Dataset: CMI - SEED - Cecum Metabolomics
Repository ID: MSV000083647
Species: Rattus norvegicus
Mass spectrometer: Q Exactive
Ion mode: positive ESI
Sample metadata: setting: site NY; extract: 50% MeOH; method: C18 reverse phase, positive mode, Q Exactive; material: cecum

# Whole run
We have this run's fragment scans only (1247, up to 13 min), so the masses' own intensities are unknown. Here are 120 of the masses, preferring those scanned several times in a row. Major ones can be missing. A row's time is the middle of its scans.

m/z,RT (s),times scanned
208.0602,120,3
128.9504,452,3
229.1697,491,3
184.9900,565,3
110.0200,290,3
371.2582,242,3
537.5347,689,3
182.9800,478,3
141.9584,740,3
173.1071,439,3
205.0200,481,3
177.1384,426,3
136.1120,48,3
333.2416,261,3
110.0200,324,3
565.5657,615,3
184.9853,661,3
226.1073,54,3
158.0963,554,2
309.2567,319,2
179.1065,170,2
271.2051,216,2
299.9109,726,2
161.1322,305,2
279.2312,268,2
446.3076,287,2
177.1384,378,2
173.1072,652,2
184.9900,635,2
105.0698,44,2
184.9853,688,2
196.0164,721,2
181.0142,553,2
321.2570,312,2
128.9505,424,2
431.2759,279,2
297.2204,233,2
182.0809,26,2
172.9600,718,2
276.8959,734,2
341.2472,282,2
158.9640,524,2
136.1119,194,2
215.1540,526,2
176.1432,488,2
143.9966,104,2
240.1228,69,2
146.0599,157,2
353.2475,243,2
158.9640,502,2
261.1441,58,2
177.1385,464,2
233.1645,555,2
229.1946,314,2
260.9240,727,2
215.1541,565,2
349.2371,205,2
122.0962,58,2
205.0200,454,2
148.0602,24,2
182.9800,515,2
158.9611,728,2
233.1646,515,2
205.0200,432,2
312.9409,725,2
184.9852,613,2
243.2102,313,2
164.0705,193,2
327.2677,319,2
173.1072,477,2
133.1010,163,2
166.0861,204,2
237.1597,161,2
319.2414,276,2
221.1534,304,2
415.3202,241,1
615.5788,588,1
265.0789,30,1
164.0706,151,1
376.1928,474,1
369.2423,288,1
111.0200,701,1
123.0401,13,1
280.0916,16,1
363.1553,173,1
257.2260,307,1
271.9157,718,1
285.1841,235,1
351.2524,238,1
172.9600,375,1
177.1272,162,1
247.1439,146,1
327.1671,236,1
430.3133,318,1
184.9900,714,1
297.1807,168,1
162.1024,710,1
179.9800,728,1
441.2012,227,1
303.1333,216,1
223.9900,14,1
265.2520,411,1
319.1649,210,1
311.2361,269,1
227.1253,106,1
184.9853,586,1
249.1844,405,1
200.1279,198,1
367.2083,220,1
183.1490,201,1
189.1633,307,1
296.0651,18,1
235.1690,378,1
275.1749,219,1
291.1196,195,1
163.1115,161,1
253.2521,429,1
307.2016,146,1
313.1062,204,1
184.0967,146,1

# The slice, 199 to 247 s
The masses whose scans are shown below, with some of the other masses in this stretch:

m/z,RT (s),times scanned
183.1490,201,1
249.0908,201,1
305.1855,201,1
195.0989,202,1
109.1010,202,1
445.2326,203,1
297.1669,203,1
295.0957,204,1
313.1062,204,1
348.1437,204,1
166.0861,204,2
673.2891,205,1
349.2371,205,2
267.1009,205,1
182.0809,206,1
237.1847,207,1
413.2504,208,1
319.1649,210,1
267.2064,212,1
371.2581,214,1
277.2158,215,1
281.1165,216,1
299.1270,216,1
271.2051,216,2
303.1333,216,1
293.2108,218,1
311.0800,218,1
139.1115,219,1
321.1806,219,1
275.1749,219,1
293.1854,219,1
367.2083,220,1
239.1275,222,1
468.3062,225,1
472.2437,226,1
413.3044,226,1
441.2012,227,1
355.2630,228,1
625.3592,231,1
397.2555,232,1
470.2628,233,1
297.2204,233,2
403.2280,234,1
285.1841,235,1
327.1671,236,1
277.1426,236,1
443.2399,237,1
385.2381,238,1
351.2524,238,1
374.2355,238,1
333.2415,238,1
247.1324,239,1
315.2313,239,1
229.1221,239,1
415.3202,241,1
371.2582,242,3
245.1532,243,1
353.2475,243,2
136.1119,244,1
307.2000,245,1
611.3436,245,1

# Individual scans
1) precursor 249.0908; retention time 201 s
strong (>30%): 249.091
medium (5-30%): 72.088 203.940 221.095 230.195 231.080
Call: The ion is C17H13O2+. Confidence 0.96.
Peak formulas, by exact mass: 221.095 C16H13O+ loss of CO; 231.080 C17H11O+ loss of H2O; 249.091 precursor
Candidates for C17H12O2 [M+H]+, with the chance of each: 5-phenyl-3-(phenylmethylene)furan-2(3H)-one, O=C1OC(c2ccccc2)=CC1=Cc1ccccc1 13%; 4b-methyl-9bH-indeno[2,3-a]indene-5,10-dione, CC12C(=O)c3ccccc3C1C(=O)c1ccccc12 9%; 3'-methylidenespiro[fluorene-9,5'-oxolane]-2'-one, C=C1CC2(OC1=O)c1ccccc1-c1ccccc12 5%; something else 73%

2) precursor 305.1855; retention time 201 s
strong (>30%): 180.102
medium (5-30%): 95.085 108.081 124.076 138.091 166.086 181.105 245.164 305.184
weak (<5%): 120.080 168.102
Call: The ion is C17H25N2O3+. Confidence 0.98.
Peak formulas, by exact mass: 95.085 C7H11+; 108.081 C7H10N+; 124.076 C7H10NO+; 138.091 C8H12NO+; 166.086 C9H12NO2+; 168.102 C9H14NO2+; 180.102 C10H14NO2+; 245.164 C15H21N2O+ loss of C2H4O2; 305.184 precursor

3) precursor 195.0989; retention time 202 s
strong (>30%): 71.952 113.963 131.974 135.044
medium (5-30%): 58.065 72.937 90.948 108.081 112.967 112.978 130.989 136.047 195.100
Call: By mass alone: 58.065 C3H8N+. No formula scored well. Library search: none.

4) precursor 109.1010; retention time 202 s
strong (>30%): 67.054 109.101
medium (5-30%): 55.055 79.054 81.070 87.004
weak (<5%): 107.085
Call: The ion is C8H13+. Confidence 1.00.
Peak formulas, by exact mass: 55.055 C4H7+ loss of C4H6; 67.054 C5H7+ loss of C3H6; 79.054 C6H7+ loss of C2H6; 81.070 C6H9+ loss of C2H4; 109.101 precursor

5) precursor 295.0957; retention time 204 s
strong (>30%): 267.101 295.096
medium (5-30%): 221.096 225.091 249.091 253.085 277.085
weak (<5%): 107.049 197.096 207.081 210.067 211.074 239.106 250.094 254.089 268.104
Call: The ion is C18H15O4+. Confidence 1.00.
Peak formulas, by exact mass: 107.049 C7H7O+; 207.081 C15H11O+ loss of C3H4O3; 211.074 C14H11O2+ loss of C4H4O2; 221.096 C16H13O+ loss of C2H2O3; 225.091 C15H13O2+ loss of C3H2O2; 239.106 C16H15O2+ loss of C2O2; 249.091 C17H13O2+ loss of CH2O2; 253.085 C16H13O3+ loss of C2H2O; 267.101 C17H15O3+ loss of CO; 277.085 C18H13O3+ loss of H2O; 295.096 precursor

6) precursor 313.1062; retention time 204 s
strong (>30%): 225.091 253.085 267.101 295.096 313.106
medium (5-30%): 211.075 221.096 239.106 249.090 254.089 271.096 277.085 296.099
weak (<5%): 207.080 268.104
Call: Ion C18H17O5+, likely [M+H]+ of C18H16O5; structure open. Confidence 0.90.
Peak formulas, by exact mass: 207.080 C15H11O+; 211.075 C14H11O2+; 221.096 C16H13O+ loss of C2H4O4; 225.091 C15H13O2+ loss of C3H4O3; 239.106 C16H15O2+ loss of C2H2O3; 249.090 C17H13O2+ loss of CH2O2 + H2O; 253.085 C16H13O3+ loss of C2H4O2; 267.101 C17H15O3+ loss of CH2O2; 271.096 C16H15O4+ loss of C2H2O; 277.085 C18H13O3+ loss of 2 H2O; 295.096 C18H15O4+ loss of H2O; 313.106 precursor

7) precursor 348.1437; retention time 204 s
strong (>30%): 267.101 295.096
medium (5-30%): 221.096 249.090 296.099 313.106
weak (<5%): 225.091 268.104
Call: The ion is C18H22NO6+. Confidence 0.99.
Peak formulas, by exact mass: 221.096 C16H13O+; 225.091 C15H13O2+; 249.090 C17H13O2+; 267.101 C17H15O3+; 295.096 C18H15O4+ loss of 2 H2O + NH3; 313.106 C18H17O5+ loss of H2O + NH3

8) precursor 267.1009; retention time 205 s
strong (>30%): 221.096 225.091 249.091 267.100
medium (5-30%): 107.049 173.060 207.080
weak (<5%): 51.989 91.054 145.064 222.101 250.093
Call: The ion is C17H15O3+. Confidence 1.00.
Peak formulas, by exact mass: 91.054 C7H7+; 107.049 C7H7O+; 145.064 C10H9O+; 173.060 C11H9O2+ loss of C6H6O; 207.080 C15H11O+ loss of C2H4O2; 221.096 C16H13O+ loss of CH2O2; 225.091 C15H13O2+ loss of C2H2O; 249.091 C17H13O2+ loss of H2O; 267.100 precursor

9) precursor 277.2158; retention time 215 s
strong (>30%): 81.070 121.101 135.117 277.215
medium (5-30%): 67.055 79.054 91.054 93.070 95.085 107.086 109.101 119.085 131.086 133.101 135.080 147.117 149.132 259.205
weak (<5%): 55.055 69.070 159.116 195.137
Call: The ion is C18H29O2+. Confidence 1.00. Likely class: Fatty Acyls.
Peak formulas, by exact mass: 55.055 C4H7+; 67.055 C5H7+; 69.070 C5H9+; 79.054 C6H7+; 81.070 C6H9+; 91.054 C7H7+; 93.070 C7H9+; 95.085 C7H11+; 107.086 C8H11+; 109.101 C8H13+; 119.085 C9H11+; 121.101 C9H13+; 131.086 C10H11+; 133.101 C10H13+; 135.080 C9H11O+; 135.117 C10H15+; 147.117 C11H15+; 149.132 C11H17+; 159.116 C12H15+; 195.137 C12H19O2+ loss of C6H10; 259.205 C18H27O+ loss of H2O; 277.215 precursor

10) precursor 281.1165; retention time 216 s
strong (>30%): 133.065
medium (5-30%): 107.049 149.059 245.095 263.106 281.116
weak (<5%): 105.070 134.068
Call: The ion is C18H17O3+. Confidence 0.98.
Peak formulas, by exact mass: 107.049 C7H7O+; 133.065 C9H9O+; 149.059 C9H9O2+; 245.095 C18H13O+ loss of 2 H2O; 263.106 C18H15O2+ loss of H2O; 281.116 precursor

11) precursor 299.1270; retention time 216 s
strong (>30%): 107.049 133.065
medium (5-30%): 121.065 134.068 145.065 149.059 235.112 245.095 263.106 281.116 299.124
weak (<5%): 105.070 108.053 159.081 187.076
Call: Enterolactone, C18H18O4, [M+H]+, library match (level 2). SMILES c1(O)cccc(CC2C(=O)OCC2Cc2cccc(O)c2)c1.
Peak formulas, by exact mass: 105.070 C8H9+; 107.049 C7H7O+ (piece *Cc1cccc(O)c1); 121.065 C8H9O+; 133.065 C9H9O+; 145.065 C10H9O+; 149.059 C9H9O2+; 159.081 C11H11O+; 235.112 C17H15O+ loss of CH2O2 + H2O; 245.095 C18H13O+ loss of 3 H2O; 263.106 C18H15O2+ loss of 2 H2O; 281.116 C18H17O3+ loss of H2O; 299.124 precursor

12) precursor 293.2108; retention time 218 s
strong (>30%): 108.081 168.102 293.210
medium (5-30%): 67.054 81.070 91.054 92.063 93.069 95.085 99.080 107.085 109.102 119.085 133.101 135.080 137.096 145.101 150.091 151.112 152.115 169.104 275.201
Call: The ion is C18H29O3+. Much of the strong signal is not assigned to this ion.

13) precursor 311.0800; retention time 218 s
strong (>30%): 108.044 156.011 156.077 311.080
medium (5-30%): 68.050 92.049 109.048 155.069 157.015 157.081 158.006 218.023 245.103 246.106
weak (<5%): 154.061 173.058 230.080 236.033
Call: Likely Sulfadimethoxine, COc1cc(NS(=O)(=O)c2ccc(N)cc2)nc(OC)n1 (C12H14N4O4S, [M+H]+). Confidence 0.79.
Peak formulas, by exact mass: 68.050 C4H6N+; 92.049 C6H6N+ (piece *c1ccc(N)cc1); 108.044 C6H6NO+; 154.061 C6H8N3O2+ (piece *Nc1cc(OC)nc(OC)n1); 156.011 C6H6NO2S+ (piece *S(=O)(=O)c1ccc(N)cc1); 156.077 C6H10N3O2+ (piece *Nc1cc(OC)nc(OC)n1); 218.023 C6H8N3O4S+ (piece *S(=O)(=O)Nc1cc(OC)nc(OC)n1); 245.103 C12H13N4O2+ loss of H2O2S; 311.080 precursor
Candidates for C12H14N4O4S [M+H]+, with the chance of each: Sulfadimethoxine, COc1cc(NS(=O)(=O)c2ccc(N)cc2)nc(OC)n1 79%; sulphamoprine, COc1cc(OC)nc(NS(=O)(=O)c2ccc(N)cc2)n1 9%; Sulfadoxine, COc1ncnc(NS(=O)(=O)c2ccc(N)cc2)c1OC 5%; something else 7%

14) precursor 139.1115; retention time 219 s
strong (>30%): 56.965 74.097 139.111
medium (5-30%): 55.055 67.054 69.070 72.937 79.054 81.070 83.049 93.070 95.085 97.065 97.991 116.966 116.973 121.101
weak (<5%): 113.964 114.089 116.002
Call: The ion is C9H15O+. Much of the strong signal is not assigned to this ion.

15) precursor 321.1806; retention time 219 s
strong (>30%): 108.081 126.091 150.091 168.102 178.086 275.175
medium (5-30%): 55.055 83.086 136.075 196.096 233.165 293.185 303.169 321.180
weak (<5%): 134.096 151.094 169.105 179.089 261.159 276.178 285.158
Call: Ion C17H25N2O4+, likely [M+H]+ of C17H24N2O4; structure open. Confidence 0.92.
Peak formulas, by exact mass: 55.055 C4H7+; 83.086 C6H11+; 108.081 C7H10N+; 126.091 C7H12NO+; 134.096 C9H12N+; 136.075 C8H10NO+; 150.091 C9H12NO+; 168.102 C9H14NO2+; 178.086 C10H12NO2+; 196.096 C10H14NO3+; 233.165 C14H21N2O+ loss of C3H4O3; 261.159 C15H21N2O2+ loss of C2H4O2; 275.175 C16H23N2O2+ loss of CH2O2; 285.158 C17H21N2O2+ loss of 2 H2O; 293.185 C16H25N2O3+ loss of CO; 303.169 C17H23N2O3+ loss of H2O; 321.180 precursor

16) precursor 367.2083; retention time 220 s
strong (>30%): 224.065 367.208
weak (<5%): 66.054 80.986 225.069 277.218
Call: Tentative composition C18H32NaO6+. Confidence 0.86. Likely class: Glycerolipids.

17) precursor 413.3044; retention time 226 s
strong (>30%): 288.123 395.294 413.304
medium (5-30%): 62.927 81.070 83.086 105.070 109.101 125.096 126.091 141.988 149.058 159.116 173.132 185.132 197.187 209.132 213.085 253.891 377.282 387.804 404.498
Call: Tentative composition C27H41O3+.

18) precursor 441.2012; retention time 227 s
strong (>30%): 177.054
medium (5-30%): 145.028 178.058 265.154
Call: Diferuloyl putrescine, COc1cc(C=CC(=O)NCCCCNC(=O)C=Cc2ccc(O)c(OC)c2)ccc1O; C24H28N2O6, [M+H]+. No standard was run. Confidence 0.94. Likely class: Cinnamic acids and derivatives.
Peak formulas, by exact mass: 145.028 C9H5O2+; 177.054 C10H9O3+ feruloyl acylium; 265.154 C14H21N2O3+ (piece *NCCCCNC(=O)C=Cc1ccc(O)c(OC)c1)
Candidates for C24H28N2O6 [M+H]+, with the chance of each: Diferuloyl putrescine, COc1cc(C=CC(=O)NCCCCNC(=O)C=Cc2ccc(O)c(OC)c2)ccc1O 94%; something else 6%

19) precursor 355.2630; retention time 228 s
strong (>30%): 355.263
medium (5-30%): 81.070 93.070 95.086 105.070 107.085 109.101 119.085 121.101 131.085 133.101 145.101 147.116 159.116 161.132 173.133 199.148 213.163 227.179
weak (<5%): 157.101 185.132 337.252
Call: The ion is C24H35O2+. Confidence 1.00.
Peak formulas, by exact mass: 81.070 C6H9+; 93.070 C7H9+; 95.086 C7H11+; 105.070 C8H9+; 107.085 C8H11+; 109.101 C8H13+; 119.085 C9H11+; 121.101 C9H13+; 131.085 C10H11+; 133.101 C10H13+; 145.101 C11H13+; 147.116 C11H15+; 157.101 C12H13+; 159.116 C12H15+; 161.132 C12H17+; 173.133 C13H17+; 185.132 C14H17+; 199.148 C15H19+; 213.163 C16H21+; 227.179 C17H23+; 337.252 C24H33O+ loss of H2O; 355.263 precursor

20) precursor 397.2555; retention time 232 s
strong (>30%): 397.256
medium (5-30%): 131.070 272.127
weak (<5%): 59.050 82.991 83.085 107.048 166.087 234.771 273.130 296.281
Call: By mass alone: 131.070 C6H11O3+, 83.085 C6H11+, 59.050 C3H7O+. No formula scored well. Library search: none.

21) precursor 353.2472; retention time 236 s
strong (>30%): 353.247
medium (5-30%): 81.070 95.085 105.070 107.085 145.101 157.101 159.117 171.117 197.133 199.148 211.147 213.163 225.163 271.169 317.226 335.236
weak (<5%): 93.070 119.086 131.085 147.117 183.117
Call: The ion is C24H33O2+. Confidence 0.99. Likely class: Steroids and steroid derivatives.
Peak formulas, by exact mass: 81.070 C6H9+; 93.070 C7H9+; 95.085 C7H11+; 105.070 C8H9+; 107.085 C8H11+; 119.086 C9H11+; 131.085 C10H11+; 145.101 C11H13+; 147.117 C11H15+; 157.101 C12H13+; 159.117 C12H15+; 171.117 C13H15+; 183.117 C14H15+; 197.133 C15H17+; 199.148 C15H19+; 211.147 C16H19+; 213.163 C16H21+; 225.163 C17H21+; 271.169 C18H23O2+ loss of C6H10; 317.226 C24H29+ loss of 2 H2O; 335.236 C24H31O+ loss of H2O; 353.247 precursor

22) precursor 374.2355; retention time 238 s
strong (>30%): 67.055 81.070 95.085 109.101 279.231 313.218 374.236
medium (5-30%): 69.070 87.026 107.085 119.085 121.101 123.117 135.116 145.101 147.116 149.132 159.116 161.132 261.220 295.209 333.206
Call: Tentative formulas, best first: C19H36NO4S+ 0.89. Top candidate: [M+H]+ of C19H35NO4S. Assuming C19H36NO4S+: assigned product ions: 313.218 C18H33O2S+, 295.209 C18H31OS+, 279.231 C18H31O2+, 261.220 C18H29O+, 161.132 C12H17+, 159.116 C12H15+, 149.132 C11H17+, 147.116 C11H15+, 145.101 C11H13+, 135.116 C10H15+, 123.117 C9H15+, 121.101 C9H13+, 119.085 C9H11+, 109.101 C8H13+, 107.085 C8H11+, 95.085 C7H11+, 87.026 C4H7S+, 81.070 C6H9+, 69.070 C5H9+, 67.055 C5H7+. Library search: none.

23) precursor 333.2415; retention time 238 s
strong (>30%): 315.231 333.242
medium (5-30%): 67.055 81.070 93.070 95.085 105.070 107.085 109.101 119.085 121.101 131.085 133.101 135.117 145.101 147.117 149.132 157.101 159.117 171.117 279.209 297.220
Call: The ion is C21H33O3+. Confidence 1.00. Likely class: Steroids and steroid derivatives.
Peak formulas, by exact mass: 67.055 C5H7+; 81.070 C6H9+; 93.070 C7H9+; 95.085 C7H11+; 105.070 C8H9+; 107.085 C8H11+; 109.101 C8H13+; 119.085 C9H11+; 121.101 C9H13+; 131.085 C10H11+; 133.101 C10H13+; 135.117 C10H15+; 145.101 C11H13+; 147.117 C11H15+; 149.132 C11H17+; 157.101 C12H13+; 159.117 C12H15+; 171.117 C13H15+; 279.209 C21H27+ loss of 3 H2O; 297.220 C21H29O+ loss of 2 H2O; 315.231 C21H31O2+ loss of H2O; 333.242 precursor

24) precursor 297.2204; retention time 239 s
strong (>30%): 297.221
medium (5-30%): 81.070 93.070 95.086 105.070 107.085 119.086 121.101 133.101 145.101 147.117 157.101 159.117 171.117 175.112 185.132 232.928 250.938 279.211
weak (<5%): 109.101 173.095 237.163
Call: The ion is C21H29O+. Confidence 0.95.
Peak formulas, by exact mass: 81.070 C6H9+; 93.070 C7H9+; 95.086 C7H11+; 105.070 C8H9+; 107.085 C8H11+; 109.101 C8H13+; 119.086 C9H11+; 121.101 C9H13+; 133.101 C10H13+; 145.101 C11H13+; 147.117 C11H15+; 157.101 C12H13+; 159.117 C12H15+; 171.117 C13H15+; 173.095 C12H13O+; 175.112 C12H15O+; 185.132 C14H17+; 237.163 C18H21+ loss of C3H8O; 279.211 C21H27+ loss of H2O; 297.221 precursor

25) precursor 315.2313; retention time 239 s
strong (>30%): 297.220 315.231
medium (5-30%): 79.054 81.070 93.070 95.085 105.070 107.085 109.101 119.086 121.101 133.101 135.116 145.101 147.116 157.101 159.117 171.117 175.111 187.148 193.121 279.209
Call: The ion is C21H31O2+. Confidence 1.00.
Peak formulas, by exact mass: 79.054 C6H7+; 81.070 C6H9+; 93.070 C7H9+; 95.085 C7H11+; 105.070 C8H9+; 107.085 C8H11+; 109.101 C8H13+; 119.086 C9H11+; 121.101 C9H13+; 133.101 C10H13+; 135.116 C10H15+; 145.101 C11H13+; 147.116 C11H15+; 157.101 C12H13+; 159.117 C12H15+; 171.117 C13H15+; 175.111 C12H15O+; 187.148 C14H19+; 193.121 C12H17O2+; 279.209 C21H27+ loss of 2 H2O; 297.220 C21H29O+ loss of H2O; 315.231 precursor

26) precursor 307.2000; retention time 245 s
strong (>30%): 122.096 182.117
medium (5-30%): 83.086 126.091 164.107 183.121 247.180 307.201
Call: Tentative composition C17H27N2O3+. Confidence 0.51.
Peak formulas, by exact mass: 83.086 C6H11+; 122.096 C8H12N+; 126.091 C7H12NO+; 164.107 C10H14NO+; 182.117 C10H16NO2+; 247.180 C15H23N2O+ loss of C2H4O2; 307.201 precursor

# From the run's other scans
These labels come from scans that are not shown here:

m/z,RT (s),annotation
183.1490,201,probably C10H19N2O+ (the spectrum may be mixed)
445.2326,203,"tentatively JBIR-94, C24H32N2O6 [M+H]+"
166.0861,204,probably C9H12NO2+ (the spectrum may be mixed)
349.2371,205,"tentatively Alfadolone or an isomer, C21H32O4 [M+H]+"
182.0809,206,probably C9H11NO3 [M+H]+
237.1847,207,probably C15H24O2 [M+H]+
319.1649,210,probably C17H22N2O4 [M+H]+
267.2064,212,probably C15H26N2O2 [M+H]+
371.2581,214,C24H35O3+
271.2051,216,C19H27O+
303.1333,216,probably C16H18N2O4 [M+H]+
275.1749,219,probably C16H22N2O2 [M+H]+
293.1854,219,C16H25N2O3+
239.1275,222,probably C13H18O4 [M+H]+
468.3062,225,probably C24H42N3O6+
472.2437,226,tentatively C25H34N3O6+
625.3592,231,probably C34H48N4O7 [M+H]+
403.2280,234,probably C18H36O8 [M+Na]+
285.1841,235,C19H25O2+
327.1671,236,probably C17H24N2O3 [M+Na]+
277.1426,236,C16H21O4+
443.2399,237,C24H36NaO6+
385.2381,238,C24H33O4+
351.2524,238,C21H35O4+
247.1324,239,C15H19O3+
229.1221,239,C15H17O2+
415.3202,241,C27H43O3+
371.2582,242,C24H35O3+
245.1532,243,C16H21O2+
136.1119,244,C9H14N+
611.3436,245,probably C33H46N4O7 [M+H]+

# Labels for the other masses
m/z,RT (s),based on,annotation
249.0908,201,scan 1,C17H13O2+
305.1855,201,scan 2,C17H25N2O3+
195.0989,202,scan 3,unknown
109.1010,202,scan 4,C8H13+
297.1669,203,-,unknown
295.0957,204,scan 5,C18H15O4+
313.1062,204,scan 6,probably C18H16O5 [M+H]+
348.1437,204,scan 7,C18H22NO6+
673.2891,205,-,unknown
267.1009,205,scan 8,C17H15O3+
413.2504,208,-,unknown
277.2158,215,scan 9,C18H29O2+
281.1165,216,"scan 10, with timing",probably [M+H-H2O]+ of the molecule that gives 299.1270 (putatively Enterolactone)
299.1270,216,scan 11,"putatively Enterolactone, C18H18O4 [M+H]+"
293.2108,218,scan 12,probably C18H29O3+ (the spectrum may be mixed)
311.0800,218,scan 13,"likely Sulfadimethoxine, C12H14N4O4S [M+H]+, often an added standard"
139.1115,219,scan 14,probably C9H15O+ (the spectrum may be mixed)
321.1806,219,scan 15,probably C17H24N2O4 [M+H]+
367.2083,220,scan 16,tentatively C18H32NaO6+
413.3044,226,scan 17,tentatively C27H41O3+
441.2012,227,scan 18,"Diferuloyl putrescine, C24H28N2O6 [M+H]+"
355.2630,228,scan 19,C24H35O2+
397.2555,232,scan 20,unknown
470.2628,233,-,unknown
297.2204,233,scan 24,C21H29O+
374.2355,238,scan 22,unknown
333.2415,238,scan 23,C21H33O3+
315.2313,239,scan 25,C21H31O2+
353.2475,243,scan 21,C24H33O2+
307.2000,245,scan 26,tentatively C17H27N2O3+

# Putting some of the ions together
- At 216 s, 2 masses probably come from one molecule, putatively Enterolactone (C18H18O4): 299.1270 [M+H]+ and 281.1165 [M+H-H2O]+.